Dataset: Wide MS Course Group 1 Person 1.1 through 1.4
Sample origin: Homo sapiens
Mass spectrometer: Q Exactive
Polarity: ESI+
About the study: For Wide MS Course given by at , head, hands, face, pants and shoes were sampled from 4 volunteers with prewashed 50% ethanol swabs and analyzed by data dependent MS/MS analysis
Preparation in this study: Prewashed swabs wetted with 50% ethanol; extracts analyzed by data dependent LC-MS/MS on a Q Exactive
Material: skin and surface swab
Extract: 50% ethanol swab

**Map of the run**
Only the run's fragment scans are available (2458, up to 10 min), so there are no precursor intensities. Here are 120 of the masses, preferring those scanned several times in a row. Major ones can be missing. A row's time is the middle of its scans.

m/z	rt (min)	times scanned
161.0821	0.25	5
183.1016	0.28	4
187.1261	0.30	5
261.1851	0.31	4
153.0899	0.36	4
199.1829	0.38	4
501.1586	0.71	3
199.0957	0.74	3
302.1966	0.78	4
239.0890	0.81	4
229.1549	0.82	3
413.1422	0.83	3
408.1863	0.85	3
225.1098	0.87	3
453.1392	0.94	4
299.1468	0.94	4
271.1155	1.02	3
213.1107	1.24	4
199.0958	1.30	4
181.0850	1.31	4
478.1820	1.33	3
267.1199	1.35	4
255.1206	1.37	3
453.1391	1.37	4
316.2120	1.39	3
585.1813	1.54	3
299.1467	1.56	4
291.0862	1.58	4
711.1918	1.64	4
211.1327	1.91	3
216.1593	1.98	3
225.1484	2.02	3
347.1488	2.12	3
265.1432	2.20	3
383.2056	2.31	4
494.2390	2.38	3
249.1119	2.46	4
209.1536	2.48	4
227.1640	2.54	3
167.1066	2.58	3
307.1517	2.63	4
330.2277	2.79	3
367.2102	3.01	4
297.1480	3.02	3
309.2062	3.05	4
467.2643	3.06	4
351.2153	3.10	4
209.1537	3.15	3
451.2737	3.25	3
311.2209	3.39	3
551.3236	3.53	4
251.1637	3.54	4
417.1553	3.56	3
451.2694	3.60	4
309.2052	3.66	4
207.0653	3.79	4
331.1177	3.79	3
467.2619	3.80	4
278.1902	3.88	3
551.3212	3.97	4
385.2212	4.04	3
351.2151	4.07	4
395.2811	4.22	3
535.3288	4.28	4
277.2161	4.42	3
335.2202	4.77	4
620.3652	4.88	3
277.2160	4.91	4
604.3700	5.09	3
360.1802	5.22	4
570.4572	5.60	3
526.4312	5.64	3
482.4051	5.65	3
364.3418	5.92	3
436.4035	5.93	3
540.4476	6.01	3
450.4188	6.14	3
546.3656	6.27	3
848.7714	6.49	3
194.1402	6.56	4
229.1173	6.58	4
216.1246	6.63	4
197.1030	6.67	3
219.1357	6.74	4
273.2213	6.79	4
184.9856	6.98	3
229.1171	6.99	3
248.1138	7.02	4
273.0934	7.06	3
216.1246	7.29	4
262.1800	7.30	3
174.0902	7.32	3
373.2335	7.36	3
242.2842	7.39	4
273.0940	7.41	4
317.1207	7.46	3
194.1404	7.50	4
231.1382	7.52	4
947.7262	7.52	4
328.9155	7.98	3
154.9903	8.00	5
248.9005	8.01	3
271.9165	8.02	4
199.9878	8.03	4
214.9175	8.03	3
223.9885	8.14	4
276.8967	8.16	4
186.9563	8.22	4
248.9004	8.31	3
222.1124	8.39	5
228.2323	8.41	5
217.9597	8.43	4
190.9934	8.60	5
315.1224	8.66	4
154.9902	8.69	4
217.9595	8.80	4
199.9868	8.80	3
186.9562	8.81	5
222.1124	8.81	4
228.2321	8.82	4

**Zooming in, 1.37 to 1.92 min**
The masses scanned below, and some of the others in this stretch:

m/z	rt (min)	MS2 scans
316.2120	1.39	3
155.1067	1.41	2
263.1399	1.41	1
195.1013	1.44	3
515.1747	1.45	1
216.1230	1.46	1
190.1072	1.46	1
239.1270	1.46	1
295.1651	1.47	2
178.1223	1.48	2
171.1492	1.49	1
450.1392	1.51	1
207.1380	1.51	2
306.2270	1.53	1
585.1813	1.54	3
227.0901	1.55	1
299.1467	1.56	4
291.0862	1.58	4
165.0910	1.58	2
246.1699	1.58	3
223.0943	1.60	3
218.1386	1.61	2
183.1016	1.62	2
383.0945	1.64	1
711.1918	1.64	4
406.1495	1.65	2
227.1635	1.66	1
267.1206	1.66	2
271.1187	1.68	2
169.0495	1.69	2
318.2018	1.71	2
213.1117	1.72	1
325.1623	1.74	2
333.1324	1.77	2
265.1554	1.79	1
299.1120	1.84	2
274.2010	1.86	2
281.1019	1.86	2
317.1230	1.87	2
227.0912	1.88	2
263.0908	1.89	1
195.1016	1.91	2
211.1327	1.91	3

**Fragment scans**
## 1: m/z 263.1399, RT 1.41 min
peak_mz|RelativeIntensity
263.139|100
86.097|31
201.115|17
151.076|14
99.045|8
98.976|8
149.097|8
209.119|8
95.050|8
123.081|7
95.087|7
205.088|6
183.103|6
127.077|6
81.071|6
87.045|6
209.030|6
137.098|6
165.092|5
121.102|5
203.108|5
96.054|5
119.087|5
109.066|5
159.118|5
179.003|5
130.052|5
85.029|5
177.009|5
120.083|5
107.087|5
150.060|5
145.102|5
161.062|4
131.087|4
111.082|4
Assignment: Ion formula probably C14H19N2O3+. A better scan would help confirm this.

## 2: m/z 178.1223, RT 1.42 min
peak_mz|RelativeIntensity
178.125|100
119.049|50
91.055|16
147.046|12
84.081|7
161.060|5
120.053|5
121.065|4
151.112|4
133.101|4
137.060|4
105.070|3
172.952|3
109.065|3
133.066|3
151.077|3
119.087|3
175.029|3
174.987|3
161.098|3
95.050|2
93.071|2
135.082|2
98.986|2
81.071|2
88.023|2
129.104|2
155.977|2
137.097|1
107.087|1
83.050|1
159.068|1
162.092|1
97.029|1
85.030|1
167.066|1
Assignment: Ranked ion formulas (unconfirmed): C11H16NO+ 0.50. Top candidate: [M+H]+ of C11H15NO. Neutral losses: C3H9N to 119.049. Low-mass fragments fit 151.112 C10H15O+, 133.101 C10H13+, 121.065 C8H9O+, 91.055 C7H7+, 84.081 C5H10N+. Possible markers: 91.055 (benzyl or tropylium).

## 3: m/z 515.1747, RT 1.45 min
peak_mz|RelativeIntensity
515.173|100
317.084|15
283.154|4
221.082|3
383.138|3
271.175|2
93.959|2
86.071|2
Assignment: Ion formula probably C21H32NaO13+. A better scan would help confirm this.
Possible structures for C21H32O13 [M+Na]+ (probability): COc1cc(C(O)CCO)ccc1OC1OC(CO)C(O)C(O)C1OC1OCC(O)(CO)C1O 9%; COc1cc(COC2OC(COC3OCC(O)(CO)C3O)C(O)C(O)C2O)cc(OC)c1OC 4%; not listed 87%

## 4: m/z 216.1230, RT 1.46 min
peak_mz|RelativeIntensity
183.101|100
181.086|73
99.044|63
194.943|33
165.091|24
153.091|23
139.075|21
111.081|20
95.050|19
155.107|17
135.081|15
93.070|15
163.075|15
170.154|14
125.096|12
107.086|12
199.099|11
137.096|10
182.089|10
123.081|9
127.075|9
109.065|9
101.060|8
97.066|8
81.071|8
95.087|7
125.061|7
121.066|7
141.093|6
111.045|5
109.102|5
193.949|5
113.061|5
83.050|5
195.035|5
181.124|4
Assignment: The ion is C10H18NO4+. Possibly formed in the source.

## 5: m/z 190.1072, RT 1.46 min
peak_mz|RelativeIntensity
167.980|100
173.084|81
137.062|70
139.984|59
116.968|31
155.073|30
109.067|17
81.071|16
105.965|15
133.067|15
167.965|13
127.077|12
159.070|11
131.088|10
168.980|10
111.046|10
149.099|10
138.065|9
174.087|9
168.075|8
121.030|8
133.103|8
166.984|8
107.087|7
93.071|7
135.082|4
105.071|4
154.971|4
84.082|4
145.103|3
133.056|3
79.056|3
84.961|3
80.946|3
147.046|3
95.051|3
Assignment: The ion is C8H16NO4+. A better scan would help confirm this. Much of the strong signal is not assigned to this ion.

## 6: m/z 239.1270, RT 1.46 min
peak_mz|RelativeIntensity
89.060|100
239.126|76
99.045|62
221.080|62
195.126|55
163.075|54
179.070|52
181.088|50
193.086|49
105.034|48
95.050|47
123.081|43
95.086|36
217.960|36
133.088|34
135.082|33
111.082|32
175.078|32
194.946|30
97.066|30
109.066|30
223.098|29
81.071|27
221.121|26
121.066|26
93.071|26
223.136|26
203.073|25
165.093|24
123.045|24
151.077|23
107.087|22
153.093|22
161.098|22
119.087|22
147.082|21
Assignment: Neutral losses: C2H6O to 193.086. Low-mass fragments fit 99.045 C5H7O2+, 95.086 C7H11+, 95.050 C6H7O+, 89.060 C4H9O2+. Possible markers: 89.060 (polyethylene glycol unit).

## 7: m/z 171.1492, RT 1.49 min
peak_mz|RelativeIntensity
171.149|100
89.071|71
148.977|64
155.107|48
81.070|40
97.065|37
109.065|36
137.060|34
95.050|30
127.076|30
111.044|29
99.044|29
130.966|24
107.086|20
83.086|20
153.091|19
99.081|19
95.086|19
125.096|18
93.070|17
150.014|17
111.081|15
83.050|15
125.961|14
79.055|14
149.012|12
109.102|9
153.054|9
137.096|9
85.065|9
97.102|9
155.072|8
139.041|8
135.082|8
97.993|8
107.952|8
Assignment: Ion formula probably C9H19N2O+.

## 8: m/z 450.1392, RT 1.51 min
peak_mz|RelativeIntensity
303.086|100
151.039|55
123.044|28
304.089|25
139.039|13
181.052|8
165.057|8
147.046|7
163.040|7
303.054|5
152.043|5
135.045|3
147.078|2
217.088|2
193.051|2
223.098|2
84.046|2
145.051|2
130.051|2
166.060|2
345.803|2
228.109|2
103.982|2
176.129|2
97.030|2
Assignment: Ion formula probably C21H24NO10+.

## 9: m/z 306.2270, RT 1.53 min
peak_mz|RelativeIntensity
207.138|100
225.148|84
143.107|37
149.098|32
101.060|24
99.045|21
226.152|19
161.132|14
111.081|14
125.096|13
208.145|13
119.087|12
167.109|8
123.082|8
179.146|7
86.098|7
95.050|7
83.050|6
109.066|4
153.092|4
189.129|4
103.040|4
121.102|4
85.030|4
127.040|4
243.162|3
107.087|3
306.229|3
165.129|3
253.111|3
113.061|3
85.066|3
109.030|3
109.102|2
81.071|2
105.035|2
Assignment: Ion formula probably C15H32NO5+. This spectrum alone may not be enough to confirm it.

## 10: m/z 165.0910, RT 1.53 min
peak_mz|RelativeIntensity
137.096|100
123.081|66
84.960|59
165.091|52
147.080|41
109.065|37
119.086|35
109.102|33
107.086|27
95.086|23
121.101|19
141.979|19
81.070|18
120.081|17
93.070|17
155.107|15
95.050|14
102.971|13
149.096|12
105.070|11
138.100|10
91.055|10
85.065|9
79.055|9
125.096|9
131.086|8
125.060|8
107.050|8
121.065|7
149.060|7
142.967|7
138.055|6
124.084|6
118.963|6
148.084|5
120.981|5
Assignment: Neutral losses: H2O to 147.080, CO to 137.096, CO2 to 121.101, CH2O2 to 119.086. Low-mass fragments fit 137.096 C9H13O+, 119.086 C9H11+, 109.102 C8H13+, 109.065 C7H9O+, 107.086 C8H11+.

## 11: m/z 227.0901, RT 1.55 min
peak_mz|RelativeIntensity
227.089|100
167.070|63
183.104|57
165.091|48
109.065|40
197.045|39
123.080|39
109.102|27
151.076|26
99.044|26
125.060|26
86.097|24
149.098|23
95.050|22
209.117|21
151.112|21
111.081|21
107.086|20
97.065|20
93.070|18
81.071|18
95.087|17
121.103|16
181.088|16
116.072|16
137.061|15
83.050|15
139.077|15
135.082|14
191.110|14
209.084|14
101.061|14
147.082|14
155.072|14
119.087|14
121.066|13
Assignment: Neutral losses: C2H4O2 to 167.070. Low-mass fragments fit 151.076 C9H11O2+, 125.060 C7H9O2+, 109.102 C8H13+, 109.065 C7H9O+, 99.044 C5H7O2+.

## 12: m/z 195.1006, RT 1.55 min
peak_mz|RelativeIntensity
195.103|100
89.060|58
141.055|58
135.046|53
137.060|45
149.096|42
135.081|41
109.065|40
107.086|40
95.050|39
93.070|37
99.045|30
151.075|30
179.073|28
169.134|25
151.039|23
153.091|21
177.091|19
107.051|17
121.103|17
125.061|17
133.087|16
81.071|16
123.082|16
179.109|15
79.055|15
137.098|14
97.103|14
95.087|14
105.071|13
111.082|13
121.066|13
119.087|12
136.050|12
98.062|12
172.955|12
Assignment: Ion formula probably C11H15O3+. A better scan would help confirm this.

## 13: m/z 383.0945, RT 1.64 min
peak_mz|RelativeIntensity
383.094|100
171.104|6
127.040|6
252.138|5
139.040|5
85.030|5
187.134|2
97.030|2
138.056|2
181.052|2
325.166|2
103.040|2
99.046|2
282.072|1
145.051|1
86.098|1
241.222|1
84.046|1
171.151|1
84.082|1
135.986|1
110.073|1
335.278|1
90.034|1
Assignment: Low-mass fragments fit 145.051 C7H5N4+, 90.034 C6H4N+.

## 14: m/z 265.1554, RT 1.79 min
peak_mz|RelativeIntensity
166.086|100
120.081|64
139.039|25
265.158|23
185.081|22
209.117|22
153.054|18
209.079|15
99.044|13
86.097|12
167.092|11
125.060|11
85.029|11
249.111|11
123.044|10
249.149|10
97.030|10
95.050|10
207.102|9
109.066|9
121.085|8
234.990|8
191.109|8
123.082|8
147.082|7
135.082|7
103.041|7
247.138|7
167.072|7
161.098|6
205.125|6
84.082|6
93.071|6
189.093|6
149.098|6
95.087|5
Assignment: C14H21N2O3+; most likely C14H20N2O3 as [M+H]+. No structure assigned. Class: Carboxylic acids and derivatives.
Possible structures for C14H20N2O3 [M+H]+ (probability): Valylphenylalanine, CC(C)C(N)C(=O)NC(Cc1ccccc1)C(=O)O 11%; not listed 89%

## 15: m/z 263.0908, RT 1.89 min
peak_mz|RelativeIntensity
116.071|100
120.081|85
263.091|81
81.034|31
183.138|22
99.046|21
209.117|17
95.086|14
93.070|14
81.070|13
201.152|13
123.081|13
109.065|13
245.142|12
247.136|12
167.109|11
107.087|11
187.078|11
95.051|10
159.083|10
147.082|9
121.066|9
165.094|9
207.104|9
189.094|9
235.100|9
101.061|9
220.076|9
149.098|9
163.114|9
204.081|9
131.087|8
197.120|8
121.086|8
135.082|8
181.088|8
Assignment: Low-mass fragments fit 120.081 C8H10N+, 116.071 C5H10NO2+, 95.086 C7H11+, 93.070 C7H9+, 81.034 C5H5O+. Possible markers: 120.081 (phenylalanine immonium).

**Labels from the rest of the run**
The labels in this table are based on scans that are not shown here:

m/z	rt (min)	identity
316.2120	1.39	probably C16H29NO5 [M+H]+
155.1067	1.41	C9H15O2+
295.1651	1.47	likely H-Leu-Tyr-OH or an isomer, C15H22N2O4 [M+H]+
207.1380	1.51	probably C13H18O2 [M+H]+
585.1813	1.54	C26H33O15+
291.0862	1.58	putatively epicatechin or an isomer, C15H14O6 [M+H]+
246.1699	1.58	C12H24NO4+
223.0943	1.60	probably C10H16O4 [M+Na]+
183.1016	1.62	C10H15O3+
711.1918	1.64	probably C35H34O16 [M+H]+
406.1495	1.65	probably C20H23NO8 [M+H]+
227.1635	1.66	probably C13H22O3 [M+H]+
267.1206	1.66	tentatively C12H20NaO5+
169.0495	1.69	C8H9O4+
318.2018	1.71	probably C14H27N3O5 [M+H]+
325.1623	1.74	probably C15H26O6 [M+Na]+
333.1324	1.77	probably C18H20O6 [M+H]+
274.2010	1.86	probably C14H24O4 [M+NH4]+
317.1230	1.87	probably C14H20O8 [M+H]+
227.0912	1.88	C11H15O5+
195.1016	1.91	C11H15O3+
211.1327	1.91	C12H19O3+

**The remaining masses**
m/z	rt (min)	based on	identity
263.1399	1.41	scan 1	tentatively C14H19N2O3+
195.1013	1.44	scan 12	tentatively C11H15O3+
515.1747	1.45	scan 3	tentatively C21H32NaO13+
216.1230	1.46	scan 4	C10H18NO4+
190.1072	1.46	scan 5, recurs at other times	probably C8H16NO4+ (the spectrum may be mixed) (perhaps background, or a peak's tail)
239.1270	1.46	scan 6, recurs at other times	unlabelled (perhaps background, or a peak's tail)
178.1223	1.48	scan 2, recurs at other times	unlabelled (perhaps background, or a peak's tail)
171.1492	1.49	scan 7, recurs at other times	tentatively C9H19N2O+ (perhaps background, or a peak's tail)
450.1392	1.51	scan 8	tentatively C21H24NO10+
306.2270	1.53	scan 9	tentatively C15H32NO5+
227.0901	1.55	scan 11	unlabelled
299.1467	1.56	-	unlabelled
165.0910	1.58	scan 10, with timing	probably [M+H-2H2O]+ of the molecule that gives 223.0943 (C10H16O4)
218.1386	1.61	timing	probably [M+NH4]+ of the molecule that gives 223.0943 (C10H16O4)
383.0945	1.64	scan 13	unlabelled
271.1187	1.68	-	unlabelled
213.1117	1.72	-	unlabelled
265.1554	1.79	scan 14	probably C14H20N2O3 [M+H]+
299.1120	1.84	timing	probably [M+H-H2O]+ of the molecule that gives 317.1230 (C14H20O8)
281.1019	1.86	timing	probably [M+H-2H2O]+ of the molecule that gives 317.1230 (C14H20O8)
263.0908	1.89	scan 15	unlabelled

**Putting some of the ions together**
- At 1.60 min, 3 masses probably come from one molecule, C10H16O4: 223.0943 [M+Na]+, 218.1386 [M+NH4]+ and 165.0910 [M+H-2H2O]+.
- At 1.87 min, 3 masses probably come from one molecule, C14H20O8: 317.1230 [M+H]+, 299.1120 [M+H-H2O]+ and 281.1019 [M+H-2H2O]+.